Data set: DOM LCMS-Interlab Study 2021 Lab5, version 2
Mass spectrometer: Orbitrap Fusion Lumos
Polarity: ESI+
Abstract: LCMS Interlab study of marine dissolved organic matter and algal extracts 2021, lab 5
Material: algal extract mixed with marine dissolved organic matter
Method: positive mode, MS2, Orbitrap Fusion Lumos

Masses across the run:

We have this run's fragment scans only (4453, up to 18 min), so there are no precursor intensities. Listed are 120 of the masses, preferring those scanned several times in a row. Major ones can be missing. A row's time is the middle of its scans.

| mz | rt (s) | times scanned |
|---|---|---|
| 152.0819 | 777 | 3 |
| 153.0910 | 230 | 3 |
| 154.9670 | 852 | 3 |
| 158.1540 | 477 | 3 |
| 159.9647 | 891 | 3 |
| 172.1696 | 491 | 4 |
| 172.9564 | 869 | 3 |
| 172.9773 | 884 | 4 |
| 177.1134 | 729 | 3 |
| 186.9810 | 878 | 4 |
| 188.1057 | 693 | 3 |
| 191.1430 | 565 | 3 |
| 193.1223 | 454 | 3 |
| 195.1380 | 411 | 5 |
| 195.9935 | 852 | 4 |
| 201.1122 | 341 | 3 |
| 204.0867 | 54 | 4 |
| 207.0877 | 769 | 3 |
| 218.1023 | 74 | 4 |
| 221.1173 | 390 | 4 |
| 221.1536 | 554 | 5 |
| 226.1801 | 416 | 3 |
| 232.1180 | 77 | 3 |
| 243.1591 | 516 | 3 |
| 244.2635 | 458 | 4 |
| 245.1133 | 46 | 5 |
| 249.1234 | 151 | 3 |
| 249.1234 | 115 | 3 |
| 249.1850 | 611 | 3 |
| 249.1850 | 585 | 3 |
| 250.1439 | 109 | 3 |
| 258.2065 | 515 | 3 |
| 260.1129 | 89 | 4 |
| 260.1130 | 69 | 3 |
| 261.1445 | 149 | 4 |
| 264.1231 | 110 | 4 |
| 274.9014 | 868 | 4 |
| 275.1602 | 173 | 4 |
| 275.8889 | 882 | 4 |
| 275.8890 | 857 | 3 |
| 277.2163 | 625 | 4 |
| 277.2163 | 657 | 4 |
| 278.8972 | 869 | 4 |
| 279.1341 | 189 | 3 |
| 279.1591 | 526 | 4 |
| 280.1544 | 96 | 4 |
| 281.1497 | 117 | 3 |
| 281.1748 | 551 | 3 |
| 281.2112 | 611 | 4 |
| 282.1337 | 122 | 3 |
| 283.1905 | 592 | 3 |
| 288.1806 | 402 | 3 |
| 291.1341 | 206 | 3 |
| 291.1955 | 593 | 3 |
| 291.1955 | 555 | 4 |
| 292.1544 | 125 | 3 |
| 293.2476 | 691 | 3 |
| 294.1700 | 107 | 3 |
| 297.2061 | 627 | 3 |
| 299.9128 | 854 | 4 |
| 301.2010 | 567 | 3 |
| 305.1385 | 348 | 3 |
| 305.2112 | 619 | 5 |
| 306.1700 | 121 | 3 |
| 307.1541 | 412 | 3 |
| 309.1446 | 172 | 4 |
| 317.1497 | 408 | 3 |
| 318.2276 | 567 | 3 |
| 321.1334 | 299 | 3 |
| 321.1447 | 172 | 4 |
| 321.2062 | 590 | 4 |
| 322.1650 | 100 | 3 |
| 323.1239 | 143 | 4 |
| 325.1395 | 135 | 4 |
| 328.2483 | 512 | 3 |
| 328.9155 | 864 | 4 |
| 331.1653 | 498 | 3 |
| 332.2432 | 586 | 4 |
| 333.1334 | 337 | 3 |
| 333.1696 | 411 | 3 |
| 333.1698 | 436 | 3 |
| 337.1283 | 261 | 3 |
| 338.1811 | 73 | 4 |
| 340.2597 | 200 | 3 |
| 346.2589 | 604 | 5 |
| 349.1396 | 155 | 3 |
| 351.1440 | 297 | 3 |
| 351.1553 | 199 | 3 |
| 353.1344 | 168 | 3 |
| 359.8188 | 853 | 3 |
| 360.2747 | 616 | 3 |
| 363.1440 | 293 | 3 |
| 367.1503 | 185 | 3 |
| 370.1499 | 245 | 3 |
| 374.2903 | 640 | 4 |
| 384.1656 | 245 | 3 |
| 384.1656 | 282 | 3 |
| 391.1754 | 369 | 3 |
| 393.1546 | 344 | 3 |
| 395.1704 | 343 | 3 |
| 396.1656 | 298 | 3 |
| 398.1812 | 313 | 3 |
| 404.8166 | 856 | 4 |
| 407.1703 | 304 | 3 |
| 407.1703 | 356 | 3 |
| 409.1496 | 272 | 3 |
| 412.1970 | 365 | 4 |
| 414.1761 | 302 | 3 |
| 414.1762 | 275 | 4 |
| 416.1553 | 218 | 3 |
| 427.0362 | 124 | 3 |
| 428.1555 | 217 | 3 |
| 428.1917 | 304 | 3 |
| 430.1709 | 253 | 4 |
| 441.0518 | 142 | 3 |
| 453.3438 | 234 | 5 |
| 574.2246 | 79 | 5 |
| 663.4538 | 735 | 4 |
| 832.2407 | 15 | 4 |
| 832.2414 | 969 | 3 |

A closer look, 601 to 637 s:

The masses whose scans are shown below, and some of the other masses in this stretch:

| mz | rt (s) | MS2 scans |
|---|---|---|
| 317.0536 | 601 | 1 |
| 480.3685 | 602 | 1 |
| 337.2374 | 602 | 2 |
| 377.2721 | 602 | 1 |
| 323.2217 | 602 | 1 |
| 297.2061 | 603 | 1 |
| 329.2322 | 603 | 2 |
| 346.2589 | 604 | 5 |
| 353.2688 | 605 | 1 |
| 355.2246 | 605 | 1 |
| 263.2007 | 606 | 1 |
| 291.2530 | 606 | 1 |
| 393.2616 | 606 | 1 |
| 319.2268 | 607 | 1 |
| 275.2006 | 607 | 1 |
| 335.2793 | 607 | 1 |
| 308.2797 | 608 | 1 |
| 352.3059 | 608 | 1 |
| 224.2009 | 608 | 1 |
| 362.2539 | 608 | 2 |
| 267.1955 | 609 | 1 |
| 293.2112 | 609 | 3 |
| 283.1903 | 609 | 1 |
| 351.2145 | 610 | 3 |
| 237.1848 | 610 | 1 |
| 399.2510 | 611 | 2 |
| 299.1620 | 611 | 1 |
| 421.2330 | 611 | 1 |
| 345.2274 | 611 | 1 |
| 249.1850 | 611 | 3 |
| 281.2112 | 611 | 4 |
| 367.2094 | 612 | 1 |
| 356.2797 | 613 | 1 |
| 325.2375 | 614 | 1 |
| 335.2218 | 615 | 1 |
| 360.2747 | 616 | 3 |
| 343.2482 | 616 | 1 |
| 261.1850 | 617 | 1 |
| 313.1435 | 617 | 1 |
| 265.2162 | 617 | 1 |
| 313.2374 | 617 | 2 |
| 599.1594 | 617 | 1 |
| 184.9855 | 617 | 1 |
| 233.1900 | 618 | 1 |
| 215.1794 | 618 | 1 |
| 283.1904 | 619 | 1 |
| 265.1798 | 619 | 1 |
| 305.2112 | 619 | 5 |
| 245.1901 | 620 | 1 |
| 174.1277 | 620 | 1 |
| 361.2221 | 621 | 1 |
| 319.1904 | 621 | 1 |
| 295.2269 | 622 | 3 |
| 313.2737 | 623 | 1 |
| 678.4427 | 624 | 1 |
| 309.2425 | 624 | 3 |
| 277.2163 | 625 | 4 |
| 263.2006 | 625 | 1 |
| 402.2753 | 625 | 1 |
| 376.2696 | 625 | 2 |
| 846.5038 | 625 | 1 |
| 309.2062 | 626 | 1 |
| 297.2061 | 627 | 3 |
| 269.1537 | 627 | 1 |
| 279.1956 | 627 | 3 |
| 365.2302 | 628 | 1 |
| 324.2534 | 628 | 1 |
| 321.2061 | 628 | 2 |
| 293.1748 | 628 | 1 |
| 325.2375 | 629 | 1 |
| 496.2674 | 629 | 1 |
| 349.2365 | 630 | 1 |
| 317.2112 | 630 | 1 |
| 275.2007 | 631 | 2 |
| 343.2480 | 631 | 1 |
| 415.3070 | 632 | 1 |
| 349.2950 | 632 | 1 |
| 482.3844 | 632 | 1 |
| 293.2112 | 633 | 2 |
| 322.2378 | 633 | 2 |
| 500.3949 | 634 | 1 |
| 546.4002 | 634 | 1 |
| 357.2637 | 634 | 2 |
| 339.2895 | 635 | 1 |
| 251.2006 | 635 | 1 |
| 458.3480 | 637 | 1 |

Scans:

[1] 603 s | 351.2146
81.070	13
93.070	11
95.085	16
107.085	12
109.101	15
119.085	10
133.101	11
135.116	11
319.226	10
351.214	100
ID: Ion C18H32NaO5+, likely [M+Na]+ of C18H32O5; structure open. Confidence 0.80.
Peak assignments: 81.070 = C6H9+ | 93.070 = C7H9+ | 95.085 = C7H11+ | 107.085 = C8H11+ | 109.101 = C8H13+ | 119.085 = C9H11+ | 133.101 = C10H13+ | 135.116 = C10H15+ | 351.214 = precursor

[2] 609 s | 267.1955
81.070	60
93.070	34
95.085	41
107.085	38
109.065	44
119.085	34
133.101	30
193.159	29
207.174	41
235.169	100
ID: A weak lead: FA 15:3;O methyl ester, C16H26O3, [M+H]+. Confidence 0.55.
Peak assignments: 81.070 = C6H9+ (C10H18O3 lost) | 93.070 = C7H9+ (C9H18O3 lost) | 95.085 = C7H11+ (C9H16O3 lost) | 107.085 = C8H11+ (C8H16O3 lost) | 109.065 = C7H9O+ (C9H18O2 lost) | 119.085 = C9H11+ (C7H16O3 lost) | 133.101 = C10H13+ (C6H14O3 lost) | 193.159 = C13H21O+ (C3H6O2 lost) | 207.174 = C14H23O+ (C2H4O2 lost) | 235.169 = C15H23O2+ (CH4O lost)

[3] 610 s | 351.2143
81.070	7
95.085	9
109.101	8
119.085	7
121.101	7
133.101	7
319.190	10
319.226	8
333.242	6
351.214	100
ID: Ion C18H32NaO5+, likely [M+Na]+ of C18H32O5; structure open. Another ion of the same compound would help confirm this. Confidence 0.75.
Peak assignments: 81.070 = C6H9+ | 95.085 = C7H11+ | 109.101 = C8H13+ | 119.085 = C9H11+ | 121.101 = C9H13+ | 133.101 = C10H13+ | 351.214 = precursor

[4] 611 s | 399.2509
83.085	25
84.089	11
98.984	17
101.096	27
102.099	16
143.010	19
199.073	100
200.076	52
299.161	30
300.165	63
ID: Likely Tri(butoxyethyl)phosphate, CCCCOCCOP(=O)(OCCOCCCC)OCCOCCCC (C18H39O7P, [M+H]+). Confidence 0.87. Likely class: Organic phosphoric acids and derivatives.
Structure candidates for C18H39O7P [M+H]+, most likely first: Tri(butoxyethyl)phosphate, CCCCOCCOP(=O)(OCCOCCCC)OCCOCCCC: 87% | tris[2-(2-methylpropoxy)ethyl] phosphate, CC(C)COCCOP(=O)(OCCOCC(C)C)OCCOCC(C)C: 3% | other: 10%
Peak assignments: 83.085 = C6H11+ | 98.984 = H4O4P+ | 101.096 = C6H13O+ (piece *CCOCCCC) | 143.010 = C2H8O5P+ | 199.073 = C6H16O5P+ | 299.161 = C12H28O6P+ (piece *OP(=O)(OCCOCCCC)OCCOCCCC)

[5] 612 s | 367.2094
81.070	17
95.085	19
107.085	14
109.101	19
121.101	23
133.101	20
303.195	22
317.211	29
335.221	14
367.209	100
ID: Ion C18H32NaO6+, likely [M+Na]+ of C18H32O6; structure open. Confidence 0.93. Likely class: Fatty Acyls. Another ion of the same compound would help confirm this.
Peak assignments: 81.070 = C6H9+ | 95.085 = C7H11+ | 107.085 = C8H11+ | 109.101 = C8H13+ | 121.101 = C9H13+ | 133.101 = C10H13+ | 367.209 = precursor

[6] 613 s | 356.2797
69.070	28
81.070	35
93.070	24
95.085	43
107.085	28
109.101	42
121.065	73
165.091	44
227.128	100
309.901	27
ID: Best ion formula, uncertain: C20H38NO4+. Confidence 0.64.
Peak assignments: 69.070 = C5H9+ | 81.070 = C6H9+ | 93.070 = C7H9+ | 95.085 = C7H11+ | 107.085 = C8H11+ | 109.101 = C8H13+ | 121.065 = C8H9O+ | 165.091 = C10H13O2+ | 227.128 = C12H19O4+ (C8H19N lost)

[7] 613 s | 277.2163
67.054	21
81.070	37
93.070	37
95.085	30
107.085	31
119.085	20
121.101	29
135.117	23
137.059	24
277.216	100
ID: Ion formula C18H29O2+; adduct and structure open. May be an in-source fragment. Confidence 1.00.
Peak assignments: 67.054 = C5H7+ | 81.070 = C6H9+ (C12H20O2 lost) | 93.070 = C7H9+ (C11H20O2 lost) | 95.085 = C7H11+ (C11H18O2 lost) | 107.085 = C8H11+ (C10H18O2 lost) | 119.085 = C9H11+ (C9H18O2 lost) | 121.101 = C9H13+ (C9H16O2 lost) | 135.117 = C10H15+ (C8H14O2 lost) | 137.059 = C8H9O2+ (C10H20 lost) | 277.216 = precursor

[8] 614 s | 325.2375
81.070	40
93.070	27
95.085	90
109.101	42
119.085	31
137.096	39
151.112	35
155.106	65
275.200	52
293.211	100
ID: Ion formula C19H33O4+; adduct and structure open. Confidence 1.00.
Peak assignments: 81.070 = C6H9+ | 93.070 = C7H9+ | 95.085 = C7H11+ | 109.101 = C8H13+ | 119.085 = C9H11+ | 137.096 = C9H13O+ (C10H20O3 lost) | 151.112 = C10H15O+ (C9H18O3 lost) | 155.106 = C9H15O2+ (C10H18O2 lost) | 275.200 = C18H27O2+ | 293.211 = C18H29O3+ (CH4O lost)

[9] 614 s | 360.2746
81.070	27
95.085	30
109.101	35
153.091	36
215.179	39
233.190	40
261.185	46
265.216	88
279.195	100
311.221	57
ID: Ion formula C19H38NO5+; adduct and structure open. Confidence 1.00.
Peak assignments: 81.070 = C6H9+ | 95.085 = C7H11+ | 109.101 = C8H13+ | 153.091 = C9H13O2+ | 215.179 = C16H23+ | 233.190 = C16H25O+ | 261.185 = C17H25O2+ | 265.216 = C17H29O2+ | 279.195 = C17H27O3+ | 311.221 = C18H31O4+

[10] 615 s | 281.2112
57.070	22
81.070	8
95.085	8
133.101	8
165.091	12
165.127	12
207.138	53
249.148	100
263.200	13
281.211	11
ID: Ion formula C17H29O3+; adduct and structure open. Confidence 0.99.
Peak assignments: 57.070 = C4H9+ | 81.070 = C6H9+ | 95.085 = C7H11+ (C10H18O3 lost) | 133.101 = C10H13+ (C7H16O3 lost) | 165.091 = C10H13O2+ (C7H16O lost) | 165.127 = C11H17O+ (C6H12O2 lost) | 207.138 = C13H19O2+ (C4H10O lost) | 263.200 = C17H27O2+ (H2O lost) | 281.211 = precursor

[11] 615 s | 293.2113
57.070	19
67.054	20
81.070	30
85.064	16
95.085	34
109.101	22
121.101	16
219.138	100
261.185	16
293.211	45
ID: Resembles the [M+H-2H2O]+ spectrum of 8-hydroxy-8-(3-octyloxiran-2-yl)octanoic acid (CCCCCCCCC1OC1C(O)CCCCCCC(=O)O, m/z 279.2319); the precursor differs by +O -H2. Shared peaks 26, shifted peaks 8. That gives C18H29O3+. The link is tentative.
Peak assignments: 57.070 = C4H9+ | 67.054 = C5H7+ | 81.070 = C6H9+ | 85.064 = C5H9O+ | 95.085 = C7H11+ (C11H18O3 lost) | 109.101 = C8H13+ (C10H16O3 lost) | 121.101 = C9H13+ (C9H16O3 lost) | 293.211 = precursor

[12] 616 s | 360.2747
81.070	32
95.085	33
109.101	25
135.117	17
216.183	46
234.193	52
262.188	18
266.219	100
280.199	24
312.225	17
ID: Ion C19H38NO5+, likely [M+NH4]+ of C19H34O5; structure open. Much of the strong signal is not assigned to this ion.

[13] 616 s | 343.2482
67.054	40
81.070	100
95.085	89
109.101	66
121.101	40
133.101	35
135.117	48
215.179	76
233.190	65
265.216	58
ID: Elutes with scan 12, and together they fit one molecule, C19H34O5, as [M+NH4]+ there and [M+H]+ here. That would make the ion C19H35O5+.
Peak assignments: 67.054 = C5H7+ | 81.070 = C6H9+ | 95.085 = C7H11+ | 109.101 = C8H13+ | 121.101 = C9H13+ | 133.101 = C10H13+ | 135.117 = C10H15+ | 215.179 = C16H23+ | 233.190 = C16H25O+ | 265.216 = C17H29O2+ (C2H6O3 lost)

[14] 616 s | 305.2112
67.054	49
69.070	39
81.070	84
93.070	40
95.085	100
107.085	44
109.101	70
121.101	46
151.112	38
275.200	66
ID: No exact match. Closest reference: FA 18:3;O2 ([M+H-H2O]+ 293.2111), shifted by +12.0000 (+C). (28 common, 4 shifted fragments) That gives C19H29O3+. The scaffold is a hypothesis.
Peak assignments: 67.054 = C5H7+ | 69.070 = C5H9+ | 81.070 = C6H9+ | 93.070 = C7H9+ | 95.085 = C7H11+ | 107.085 = C8H11+ (C11H18O3 lost) | 109.101 = C8H13+ (C11H16O3 lost) | 121.101 = C9H13+ (C10H16O3 lost) | 151.112 = C10H15O+ (C9H14O2 lost) | 275.200 = C18H27O2+ (CH2O lost)

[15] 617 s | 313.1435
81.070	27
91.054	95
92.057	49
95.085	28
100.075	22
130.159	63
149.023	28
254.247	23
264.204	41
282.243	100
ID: Ion C19H21O4+, likely [M+H]+ of C19H20O4; structure open. Much of the strong signal is not assigned to this ion.

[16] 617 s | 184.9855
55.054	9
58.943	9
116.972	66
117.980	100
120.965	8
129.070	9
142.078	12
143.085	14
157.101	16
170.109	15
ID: Reads as inorganic or metal-containing ion. Confidence 0.80.

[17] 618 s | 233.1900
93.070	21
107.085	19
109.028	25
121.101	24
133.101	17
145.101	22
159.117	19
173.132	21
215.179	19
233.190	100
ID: Ion formula C16H25O+; adduct and structure open. Confidence 1.00.
Peak assignments: 93.070 = C7H9+ (C9H16O lost) | 107.085 = C8H11+ (C8H14O lost) | 121.101 = C9H13+ (C7H12O lost) | 133.101 = C10H13+ (C6H12O lost) | 145.101 = C11H13+ (C5H12O lost) | 159.117 = C12H15+ (C4H10O lost) | 173.132 = C13H17+ (C3H8O lost) | 215.179 = C16H23+ (H2O lost) | 233.190 = precursor

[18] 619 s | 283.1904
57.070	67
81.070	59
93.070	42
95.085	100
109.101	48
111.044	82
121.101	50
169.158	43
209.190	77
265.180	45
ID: Ion formula C16H27O4+; adduct and structure open. Confidence 0.99.
Peak assignments: 57.070 = C4H9+ | 81.070 = C6H9+ | 93.070 = C7H9+ (C9H18O4 lost) | 95.085 = C7H11+ (C9H16O4 lost) | 109.101 = C8H13+ (C8H14O4 lost) | 111.044 = C6H7O2+ (C10H20O2 lost) | 121.101 = C9H13+ (C7H14O4 lost) | 169.158 = C11H21O+ (C5H6O3 lost) | 209.190 = C14H25O+ (C2H2O3 lost) | 265.180 = C16H25O3+ (H2O lost)

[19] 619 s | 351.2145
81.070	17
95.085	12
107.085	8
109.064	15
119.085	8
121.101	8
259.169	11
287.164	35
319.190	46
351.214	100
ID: Ion C18H32NaO5+, likely [M+Na]+ of C18H32O5; structure open. Another ion of the same compound would help confirm this. Confidence 0.80.
Peak assignments: 81.070 = C6H9+ | 95.085 = C7H11+ | 107.085 = C8H11+ | 109.064 = C7H9O+ | 119.085 = C9H11+ | 121.101 = C9H13+ | 259.169 = C17H23O2+ | 351.214 = precursor

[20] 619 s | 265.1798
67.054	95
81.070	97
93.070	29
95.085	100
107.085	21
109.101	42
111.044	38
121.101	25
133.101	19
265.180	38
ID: Ion formula C16H25O3+; adduct and structure open. Confidence 1.00.
Peak assignments: 67.054 = C5H7+ (C11H18O3 lost) | 81.070 = C6H9+ (C10H16O3 lost) | 93.070 = C7H9+ (C9H16O3 lost) | 95.085 = C7H11+ (C9H14O3 lost) | 107.085 = C8H11+ (C8H14O3 lost) | 109.101 = C8H13+ (C8H12O3 lost) | 111.044 = C6H7O2+ (C10H18O lost) | 121.101 = C9H13+ (C7H12O3 lost) | 133.101 = C10H13+ (C6H12O3 lost) | 265.180 = precursor

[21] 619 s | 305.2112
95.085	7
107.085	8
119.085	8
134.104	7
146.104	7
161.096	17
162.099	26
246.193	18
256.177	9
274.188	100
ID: Ion formula C19H29O3+; adduct and structure open. A better scan would help confirm this. Much of the strong signal is not assigned to this ion.

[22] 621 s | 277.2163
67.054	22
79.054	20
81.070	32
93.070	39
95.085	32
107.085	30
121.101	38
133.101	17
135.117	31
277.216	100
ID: Ion formula C18H29O2+; adduct and structure open. Confidence 1.00.
Peak assignments: 67.054 = C5H7+ | 79.054 = C6H7+ (C12H22O2 lost) | 81.070 = C6H9+ (C12H20O2 lost) | 93.070 = C7H9+ (C11H20O2 lost) | 95.085 = C7H11+ (C11H18O2 lost) | 107.085 = C8H11+ (C10H18O2 lost) | 121.101 = C9H13+ (C9H16O2 lost) | 133.101 = C10H13+ (C8H16O2 lost) | 135.117 = C10H15+ (C8H14O2 lost) | 277.216 = precursor

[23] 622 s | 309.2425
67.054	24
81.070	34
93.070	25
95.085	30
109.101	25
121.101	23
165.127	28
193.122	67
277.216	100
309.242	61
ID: Ion formula C19H33O3+; adduct and structure open. Confidence 1.00.
Peak assignments: 67.054 = C5H7+ | 81.070 = C6H9+ | 93.070 = C7H9+ | 95.085 = C7H11+ | 109.101 = C8H13+ | 121.101 = C9H13+ (C10H20O3 lost) | 165.127 = C11H17O+ (C8H16O2 lost) | 193.122 = C12H17O2+ (C7H16O lost) | 277.216 = C18H29O2+ (CH4O lost) | 309.242 = precursor

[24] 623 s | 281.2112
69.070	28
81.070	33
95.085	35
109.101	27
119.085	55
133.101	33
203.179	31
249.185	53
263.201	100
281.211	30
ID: Ion formula C17H29O3+; adduct and structure open. Confidence 1.00.
Peak assignments: 69.070 = C5H9+ | 81.070 = C6H9+ | 95.085 = C7H11+ (C10H18O3 lost) | 109.101 = C8H13+ (C9H16O3 lost) | 119.085 = C9H11+ (C8H18O3 lost) | 133.101 = C10H13+ (C7H16O3 lost) | 203.179 = C15H23+ (C2H6O3 lost) | 249.185 = C16H25O2+ (CH4O lost) | 263.201 = C17H27O2+ (H2O lost) | 281.211 = precursor

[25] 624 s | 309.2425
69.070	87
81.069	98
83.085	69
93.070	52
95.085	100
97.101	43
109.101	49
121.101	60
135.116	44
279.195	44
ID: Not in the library, but it fragments like FA 18:2;O offset by +12.0000 = +C. 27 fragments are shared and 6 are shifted. So [M+H]+ of C19H32O3. The link is tentative.
Peak assignments: 69.070 = C5H9+ | 81.069 = C6H9+ | 83.085 = C6H11+ | 93.070 = C7H9+ | 95.085 = C7H11+ | 97.101 = C7H13+ | 109.101 = C8H13+ | 121.101 = C9H13+ (C10H20O3 lost) | 135.116 = C10H15+ (C9H18O3 lost)

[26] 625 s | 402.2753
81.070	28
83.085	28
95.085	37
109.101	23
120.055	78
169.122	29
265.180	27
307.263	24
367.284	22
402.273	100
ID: Ion C23H36N3O3+, likely [M+H]+ of C23H35N3O3; structure open. Confidence 0.81.
Peak assignments: 81.070 = C6H9+ | 83.085 = C6H11+ | 95.085 = C7H11+ | 109.101 = C8H13+ | 120.055 = C6H6N3+ | 169.122 = C10H17O2+ | 265.180 = C16H25O3+ (C7H11N3 lost) | 307.263 = C20H35O2+ (C3HN3O lost) | 402.273 = precursor

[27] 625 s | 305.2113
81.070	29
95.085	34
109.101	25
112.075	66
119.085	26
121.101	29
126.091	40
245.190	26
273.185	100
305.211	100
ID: Ion formula C19H29O3+; adduct and structure open. Confidence 1.00.
Peak assignments: 81.070 = C6H9+ | 95.085 = C7H11+ | 109.101 = C8H13+ (C11H16O3 lost) | 119.085 = C9H11+ (C10H18O3 lost) | 121.101 = C9H13+ (C10H16O3 lost) | 245.190 = C17H25O+ (C2H4O2 lost) | 273.185 = C18H25O2+ (CH4O lost) | 305.211 = precursor

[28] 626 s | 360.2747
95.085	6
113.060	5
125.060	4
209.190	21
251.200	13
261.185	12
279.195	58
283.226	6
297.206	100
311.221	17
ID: Ion C19H38NO5+, likely [M+NH4]+ of C19H34O5; structure open. Confidence 0.98.
Peak assignments: 95.085 = C7H11+ | 113.060 = C6H9O2+ | 125.060 = C7H9O2+ | 209.190 = C14H25O+ (C5H13NO4 lost) | 251.200 = C16H27O2+ | 261.185 = C17H25O2+ | 279.195 = C17H27O3+ | 283.226 = C17H31O3+ (C2H7NO2 lost) | 297.206 = C17H29O4+ | 311.221 = C18H31O4+

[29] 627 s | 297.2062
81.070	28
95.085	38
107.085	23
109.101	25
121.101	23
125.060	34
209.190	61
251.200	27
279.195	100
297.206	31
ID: Ion formula C17H29O4+; adduct and structure open. Confidence 0.95.
Peak assignments: 81.070 = C6H9+ | 95.085 = C7H11+ | 107.085 = C8H11+ (C9H18O4 lost) | 109.101 = C8H13+ (C9H16O4 lost) | 121.101 = C9H13+ (C8H16O4 lost) | 125.060 = C7H9O2+ (C10H20O2 lost) | 209.190 = C14H25O+ (C3H4O3 lost) | 251.200 = C16H27O2+ (CH2O2 lost) | 279.195 = C17H27O3+ (H2O lost) | 297.206 = precursor

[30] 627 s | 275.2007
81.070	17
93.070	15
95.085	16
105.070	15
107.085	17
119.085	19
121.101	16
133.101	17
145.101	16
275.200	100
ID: Ion formula C18H27O2+; adduct and structure open. Confidence 1.00. Likely class: Fatty Acyls.
Peak assignments: 81.070 = C6H9+ (C12H18O2 lost) | 93.070 = C7H9+ (C11H18O2 lost) | 95.085 = C7H11+ (C11H16O2 lost) | 105.070 = C8H9+ (C10H18O2 lost) | 107.085 = C8H11+ (C10H16O2 lost) | 119.085 = C9H11+ (C9H16O2 lost) | 121.101 = C9H13+ (C9H14O2 lost) | 133.101 = C10H13+ (C8H14O2 lost) | 145.101 = C11H13+ (C7H14O2 lost) | 275.200 = precursor

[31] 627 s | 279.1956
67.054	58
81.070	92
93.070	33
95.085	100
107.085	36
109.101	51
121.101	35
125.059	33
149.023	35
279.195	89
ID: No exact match. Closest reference: b-Caryophyllene oxide, C=C1CCC2OC2(C)CCC2C1CC2(C)C ([M+H]+ 221.1900), shifted by +58.0055 (+C2H2O2). (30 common, 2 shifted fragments) Likely C17H26O3, observed as [M+H]+. Treat the relationship as a lead only.
Peak assignments: 67.054 = C5H7+ | 81.070 = C6H9+ (C11H18O3 lost) | 93.070 = C7H9+ (C10H18O3 lost) | 95.085 = C7H11+ (C10H16O3 lost) | 107.085 = C8H11+ (C9H16O3 lost) | 109.101 = C8H13+ (C9H14O3 lost) | 121.101 = C9H13+ (C8H14O3 lost) | 125.059 = C7H9O2+ (C10H18O lost) | 279.195 = precursor

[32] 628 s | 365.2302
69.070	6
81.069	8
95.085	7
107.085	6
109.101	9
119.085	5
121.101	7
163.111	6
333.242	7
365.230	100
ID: Ion C19H34NaO5+, likely [M+Na]+ of C19H34O5; structure open. Another ion of the same compound would help confirm this. Confidence 0.88.
Peak assignments: 69.070 = C5H9+ | 81.069 = C6H9+ | 95.085 = C7H11+ | 107.085 = C8H11+ | 109.101 = C8H13+ | 119.085 = C9H11+ | 121.101 = C9H13+ | 163.111 = C11H15O+ | 365.230 = precursor

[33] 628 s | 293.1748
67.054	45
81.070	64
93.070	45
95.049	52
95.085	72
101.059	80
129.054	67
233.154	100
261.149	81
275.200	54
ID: Ion formula C17H25O4+; adduct and structure open. Confidence 0.97.
Peak assignments: 67.054 = C5H7+ | 81.070 = C6H9+ | 93.070 = C7H9+ | 95.049 = C6H7O+ (C11H18O3 lost) | 95.085 = C7H11+ (C10H14O4 lost) | 101.059 = C5H9O2+ (C12H16O2 lost) | 129.054 = C6H9O3+ (C11H16O lost) | 233.154 = C15H21O2+ (C2H4O2 lost) | 261.149 = C16H21O3+ (CH4O lost)

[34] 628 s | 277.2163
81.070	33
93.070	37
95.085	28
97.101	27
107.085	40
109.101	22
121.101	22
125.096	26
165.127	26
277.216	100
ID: Ion formula C18H29O2+; adduct and structure open. May be an in-source fragment. Confidence 1.00.
Peak assignments: 81.070 = C6H9+ (C12H20O2 lost) | 93.070 = C7H9+ (C11H20O2 lost) | 95.085 = C7H11+ (C11H18O2 lost) | 97.101 = C7H13+ (C11H16O2 lost) | 107.085 = C8H11+ (C10H18O2 lost) | 109.101 = C8H13+ (C10H16O2 lost) | 121.101 = C9H13+ (C9H16O2 lost) | 125.096 = C8H13O+ (C10H16O lost) | 165.127 = C11H17O+ (C7H12O lost) | 277.216 = precursor

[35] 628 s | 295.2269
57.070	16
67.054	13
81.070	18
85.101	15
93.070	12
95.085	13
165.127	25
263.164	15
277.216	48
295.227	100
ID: Ion C18H31O3+, likely [M+H]+ of C18H30O3; structure open. Confidence 1.00.
Structure candidates for C18H30O3 [M+H]+, most likely first: 8-(5-hexylfuran-2-yl)octanoic acid, CCCCCCc1ccc(CCCCCCCC(=O)O)o1: 18% | other: 82%
Peak assignments: 57.070 = C4H9+ | 67.054 = C5H7+ | 81.070 = C6H9+ | 85.101 = C6H13+ | 93.070 = C7H9+ | 95.085 = C7H11+ | 165.127 = C11H17O+ (C7H14O2 lost) | 277.216 = C18H29O2+ (H2O lost) | 295.227 = precursor

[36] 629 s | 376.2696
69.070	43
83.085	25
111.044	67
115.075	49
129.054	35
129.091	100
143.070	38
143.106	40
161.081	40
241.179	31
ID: Ion C19H38NO6+, likely [M+NH4]+ of C19H34O6; structure open. Confidence 0.95.
Peak assignments: 69.070 = C5H9+ | 83.085 = C6H11+ | 111.044 = C6H7O2+ | 115.075 = C6H11O2+ | 129.054 = C6H9O3+ | 129.091 = C7H13O2+ | 143.070 = C7H11O3+ | 143.106 = C8H15O2+ | 161.081 = C7H13O4+ | 241.179 = C14H25O3+ (C5H13NO3 lost)

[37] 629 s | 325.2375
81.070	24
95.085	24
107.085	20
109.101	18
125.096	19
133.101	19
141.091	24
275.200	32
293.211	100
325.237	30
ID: Ion formula C19H33O4+; adduct and structure open. Confidence 1.00. Likely class: Fatty Acyls.
Peak assignments: 81.070 = C6H9+ | 95.085 = C7H11+ | 107.085 = C8H11+ | 109.101 = C8H13+ | 125.096 = C8H13O+ | 133.101 = C10H13+ (C9H20O4 lost) | 141.091 = C8H13O2+ (C11H20O2 lost) | 275.200 = C18H27O2+ | 293.211 = C18H29O3+ (CH4O lost) | 325.237 = precursor

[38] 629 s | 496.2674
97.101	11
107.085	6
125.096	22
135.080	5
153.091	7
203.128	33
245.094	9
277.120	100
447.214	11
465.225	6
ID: Ion C23H43ClNO8+, likely [M+NH4]+ of C23H39ClO8; structure open. Confidence 0.77.
Peak assignments: 97.101 = C7H13+ | 107.085 = C8H11+ | 125.096 = C8H13O+ | 135.080 = C9H11O+ | 153.091 = C9H13O2+ | 203.128 = C10H19O4+ | 245.094 = C12H18ClO3+ | 277.120 = C13H22ClO4+ | 447.214 = C22H36ClO7+ | 465.225 = C22H38ClO8+ (CH5N lost)

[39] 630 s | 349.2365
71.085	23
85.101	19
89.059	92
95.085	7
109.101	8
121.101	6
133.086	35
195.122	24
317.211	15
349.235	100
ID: Ion C21H33O4+, likely [M+H]+ of C21H32O4; structure open. Confidence 0.84.
Peak assignments: 71.085 = C5H11+ | 85.101 = C6H13+ | 95.085 = C7H11+ | 109.101 = C8H13+ | 121.101 = C9H13+ | 317.211 = C20H29O3+ (CH4O lost) | 349.235 = precursor

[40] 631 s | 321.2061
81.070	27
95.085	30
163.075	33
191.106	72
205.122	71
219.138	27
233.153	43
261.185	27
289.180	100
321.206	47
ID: Ion formula C19H29O4+; adduct and structure open. Confidence 1.00.
Peak assignments: 81.070 = C6H9+ | 95.085 = C7H11+ | 163.075 = C10H11O2+ (C9H18O2 lost) | 191.106 = C12H15O2+ (C7H14O2 lost) | 205.122 = C13H17O2+ (C6H12O2 lost) | 219.138 = C14H19O2+ (C5H10O2 lost) | 233.153 = C15H21O2+ (C4H8O2 lost) | 261.185 = C17H25O2+ (C2H4O2 lost) | 289.180 = C18H25O3+ (CH4O lost) | 321.206 = precursor

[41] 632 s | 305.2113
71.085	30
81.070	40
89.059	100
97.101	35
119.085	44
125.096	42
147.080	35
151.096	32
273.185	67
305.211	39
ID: Ion formula C19H29O3+; adduct and structure open. Confidence 1.00.
Peak assignments: 71.085 = C5H11+ | 81.070 = C6H9+ | 97.101 = C7H13+ | 119.085 = C9H11+ (C10H18O3 lost) | 125.096 = C8H13O+ (C11H16O2 lost) | 147.080 = C10H11O+ (C9H18O2 lost) | 273.185 = C18H25O2+ (CH4O lost) | 305.211 = precursor

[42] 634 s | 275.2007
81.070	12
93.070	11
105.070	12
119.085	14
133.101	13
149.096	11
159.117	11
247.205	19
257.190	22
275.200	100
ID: Ion formula C18H27O2+; adduct and structure open. Confidence 1.00. Likely class: Fatty Acyls.
Peak assignments: 81.070 = C6H9+ (C12H18O2 lost) | 93.070 = C7H9+ (C11H18O2 lost) | 105.070 = C8H9+ (C10H18O2 lost) | 119.085 = C9H11+ (C9H16O2 lost) | 133.101 = C10H13+ (C8H14O2 lost) | 149.096 = C10H13O+ (C8H14O lost) | 159.117 = C12H15+ (C6H12O2 lost) | 247.205 = C17H27O+ (CO lost) | 257.190 = C18H25O+ (H2O lost) | 275.200 = precursor

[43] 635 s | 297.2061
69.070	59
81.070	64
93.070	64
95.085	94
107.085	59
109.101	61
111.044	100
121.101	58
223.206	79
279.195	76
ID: Ion formula C17H29O4+; adduct and structure open. Confidence 0.94.
Peak assignments: 69.070 = C5H9+ | 81.070 = C6H9+ | 93.070 = C7H9+ | 95.085 = C7H11+ | 107.085 = C8H11+ (C9H18O4 lost) | 109.101 = C8H13+ (C9H16O4 lost) | 111.044 = C6H7O2+ (C11H22O2 lost) | 121.101 = C9H13+ (C8H16O4 lost) | 223.206 = C15H27O+ (C2H2O3 lost) | 279.195 = C17H27O3+ (H2O lost)

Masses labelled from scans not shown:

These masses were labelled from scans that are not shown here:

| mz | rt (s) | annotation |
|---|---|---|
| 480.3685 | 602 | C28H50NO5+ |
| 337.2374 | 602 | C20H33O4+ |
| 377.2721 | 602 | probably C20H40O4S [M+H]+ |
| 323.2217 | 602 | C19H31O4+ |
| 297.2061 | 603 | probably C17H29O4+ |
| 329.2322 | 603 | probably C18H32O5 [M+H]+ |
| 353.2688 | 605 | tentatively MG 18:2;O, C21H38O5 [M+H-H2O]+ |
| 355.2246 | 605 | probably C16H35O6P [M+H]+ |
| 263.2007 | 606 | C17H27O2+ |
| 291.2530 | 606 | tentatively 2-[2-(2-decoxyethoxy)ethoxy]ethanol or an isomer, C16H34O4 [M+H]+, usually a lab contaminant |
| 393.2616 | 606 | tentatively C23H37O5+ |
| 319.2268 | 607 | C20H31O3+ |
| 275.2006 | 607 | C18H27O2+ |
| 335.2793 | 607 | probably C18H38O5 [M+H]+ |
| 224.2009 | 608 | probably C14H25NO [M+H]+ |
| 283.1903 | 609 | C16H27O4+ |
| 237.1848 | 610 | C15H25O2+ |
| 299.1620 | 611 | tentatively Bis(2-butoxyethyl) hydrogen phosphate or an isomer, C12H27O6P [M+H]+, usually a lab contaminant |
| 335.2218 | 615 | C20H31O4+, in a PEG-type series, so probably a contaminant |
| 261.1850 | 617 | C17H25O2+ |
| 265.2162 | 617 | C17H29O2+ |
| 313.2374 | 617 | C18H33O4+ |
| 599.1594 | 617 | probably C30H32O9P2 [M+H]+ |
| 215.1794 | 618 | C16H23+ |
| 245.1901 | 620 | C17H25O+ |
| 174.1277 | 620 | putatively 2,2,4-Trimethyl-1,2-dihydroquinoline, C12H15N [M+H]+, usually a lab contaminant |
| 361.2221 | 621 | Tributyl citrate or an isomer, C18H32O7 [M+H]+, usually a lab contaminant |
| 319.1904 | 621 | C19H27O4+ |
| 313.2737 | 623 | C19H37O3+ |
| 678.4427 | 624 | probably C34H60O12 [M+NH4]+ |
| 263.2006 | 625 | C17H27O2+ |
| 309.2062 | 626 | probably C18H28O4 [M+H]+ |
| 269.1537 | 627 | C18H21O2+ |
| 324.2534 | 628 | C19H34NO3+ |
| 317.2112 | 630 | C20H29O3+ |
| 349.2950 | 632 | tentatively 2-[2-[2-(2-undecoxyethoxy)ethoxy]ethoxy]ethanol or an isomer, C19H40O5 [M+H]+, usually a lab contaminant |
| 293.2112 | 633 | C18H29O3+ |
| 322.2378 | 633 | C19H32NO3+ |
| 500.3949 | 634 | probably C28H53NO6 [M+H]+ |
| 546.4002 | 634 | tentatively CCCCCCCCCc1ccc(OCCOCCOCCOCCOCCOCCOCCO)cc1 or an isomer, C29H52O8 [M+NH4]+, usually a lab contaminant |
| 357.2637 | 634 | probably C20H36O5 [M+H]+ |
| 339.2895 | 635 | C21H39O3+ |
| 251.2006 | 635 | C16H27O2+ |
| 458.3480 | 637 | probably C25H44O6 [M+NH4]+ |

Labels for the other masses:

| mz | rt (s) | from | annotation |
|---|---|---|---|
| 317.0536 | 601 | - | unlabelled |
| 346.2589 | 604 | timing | probably [M+NH4]+ of the molecule that gives 329.2322 (C18H32O5) |
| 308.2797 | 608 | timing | probably [M+NH4]+ of the molecule that gives 291.2530 (tentatively 2-[2-(2-decoxyethoxy)ethoxy]ethanol or an isomer), usually a lab contaminant |
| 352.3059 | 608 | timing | probably [M+NH4]+ of the molecule that gives 335.2793 (C18H38O5) |
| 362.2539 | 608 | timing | probably [M+NH4]+ of the molecule that gives 367.2094 (C18H32O6) |
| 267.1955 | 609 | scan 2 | tentatively FA 15:3;O methyl ester, C16H26O3 [M+H]+ |
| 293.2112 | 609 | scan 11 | C18H29O3+ |
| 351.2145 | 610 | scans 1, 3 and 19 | probably C18H32O5 [M+Na]+ |
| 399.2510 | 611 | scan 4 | likely Tri(butoxyethyl)phosphate, C18H39O7P [M+H]+, usually a lab contaminant |
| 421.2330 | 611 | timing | probably [M+Na]+ of the molecule that gives 399.2510 (likely Tri(butoxyethyl)phosphate), usually a lab contaminant |
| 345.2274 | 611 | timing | probably [M+H]+ of the molecule that gives 367.2094 (C18H32O6) |
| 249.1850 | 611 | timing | probably [M+H-H2O]+ of the molecule that gives 267.1955 (tentatively FA 15:3;O methyl ester) |
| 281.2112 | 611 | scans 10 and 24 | C17H29O3+ |
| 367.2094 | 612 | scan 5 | probably C18H32O6 [M+Na]+ |
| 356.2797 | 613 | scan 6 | tentatively C20H38NO4+ |
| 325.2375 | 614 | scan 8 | C19H33O4+ |
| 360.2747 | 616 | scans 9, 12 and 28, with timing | probably [M+NH4]+ of the molecule that gives 343.2482 (C19H34O5) |
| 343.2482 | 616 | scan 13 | probably C19H34O5 [M+H]+ |
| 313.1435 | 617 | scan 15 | probably C19H20O4 [M+H]+ (the spectrum may be mixed) |
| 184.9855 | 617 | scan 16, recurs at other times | probably an inorganic or metal-containing ion (perhaps background, or a peak's tail) |
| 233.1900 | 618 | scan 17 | C16H25O+ |
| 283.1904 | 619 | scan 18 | C16H27O4+ |
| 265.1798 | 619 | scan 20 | C16H25O3+ |
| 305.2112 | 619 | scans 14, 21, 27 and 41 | C19H29O3+ |
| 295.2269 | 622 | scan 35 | probably C18H30O3 [M+H]+ |
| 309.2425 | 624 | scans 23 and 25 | probably C19H32O3 [M+H]+ |
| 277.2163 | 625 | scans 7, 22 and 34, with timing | probably [M+H-H2O]+ of the molecule that gives 295.2269 (C18H30O3) |
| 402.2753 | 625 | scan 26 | probably C23H35N3O3 [M+H]+ |
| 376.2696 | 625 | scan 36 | probably C19H34O6 [M+NH4]+ |
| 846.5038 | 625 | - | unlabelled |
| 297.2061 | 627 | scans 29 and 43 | C17H29O4+ |
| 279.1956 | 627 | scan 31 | probably C17H26O3 [M+H]+ |
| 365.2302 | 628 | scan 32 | probably C19H34O5 [M+Na]+ |
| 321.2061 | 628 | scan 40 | C19H29O4+ |
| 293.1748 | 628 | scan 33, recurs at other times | C17H25O4+ (perhaps background, or a peak's tail) |
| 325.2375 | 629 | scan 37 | C19H33O4+ |
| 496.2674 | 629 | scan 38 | probably C23H39ClO8 [M+NH4]+ |
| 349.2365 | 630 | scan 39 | probably C21H32O4 [M+H]+ |
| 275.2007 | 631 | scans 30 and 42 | C18H27O2+ |
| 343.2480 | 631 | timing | probably [M+H]+ of the molecule that gives 365.2302 (C19H34O5) |
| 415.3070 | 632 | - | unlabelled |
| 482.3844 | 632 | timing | probably [M+H-H2O]+ of the molecule that gives 500.3949 (C28H53NO6) |

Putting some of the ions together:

- At 603 s, 2 masses probably come from one molecule, C18H32O5: 329.2322 [M+H]+ and 346.2589 [M+NH4]+.
- At 606 s, 2 masses probably come from one molecule, tentatively 2-[2-(2-decoxyethoxy)ethoxy]ethanol or an isomer (C16H34O4), usually a lab contaminant: 291.2530 [M+H]+ and 308.2797 [M+NH4]+.
- At 607 s, 2 masses probably come from one molecule, C18H38O5: 335.2793 [M+H]+ and 352.3059 [M+NH4]+.
- At 609 s, 2 masses probably come from one molecule, tentatively FA 15:3;O methyl ester (C16H26O3): 267.1955 [M+H]+ and 249.1850 [M+H-H2O]+.
- At 611 s, 2 masses probably come from one molecule, likely Tri(butoxyethyl)phosphate (C18H39O7P), usually a lab contaminant: 399.2510 [M+H]+ and 421.2330 [M+Na]+.
- At 612 s, 3 masses probably come from one molecule, C18H32O6: 367.2094 [M+Na]+, 345.2274 [M+H]+ and 362.2539 [M+NH4]+.
- At 616 s, 2 masses probably come from one molecule, C19H34O5: 343.2482 [M+H]+ and 360.2747 [M+NH4]+.
- At 622 s, 2 masses probably come from one molecule, C18H30O3: 295.2269 [M+H]+ and 277.2163 [M+H-H2O]+.
- At 628 s, 2 masses probably come from one molecule, C19H34O5: 365.2302 [M+Na]+ and 343.2480 [M+H]+.
- At 634 s, 2 masses probably come from one molecule, C28H53NO6: 500.3949 [M+H]+ and 482.3844 [M+H-H2O]+.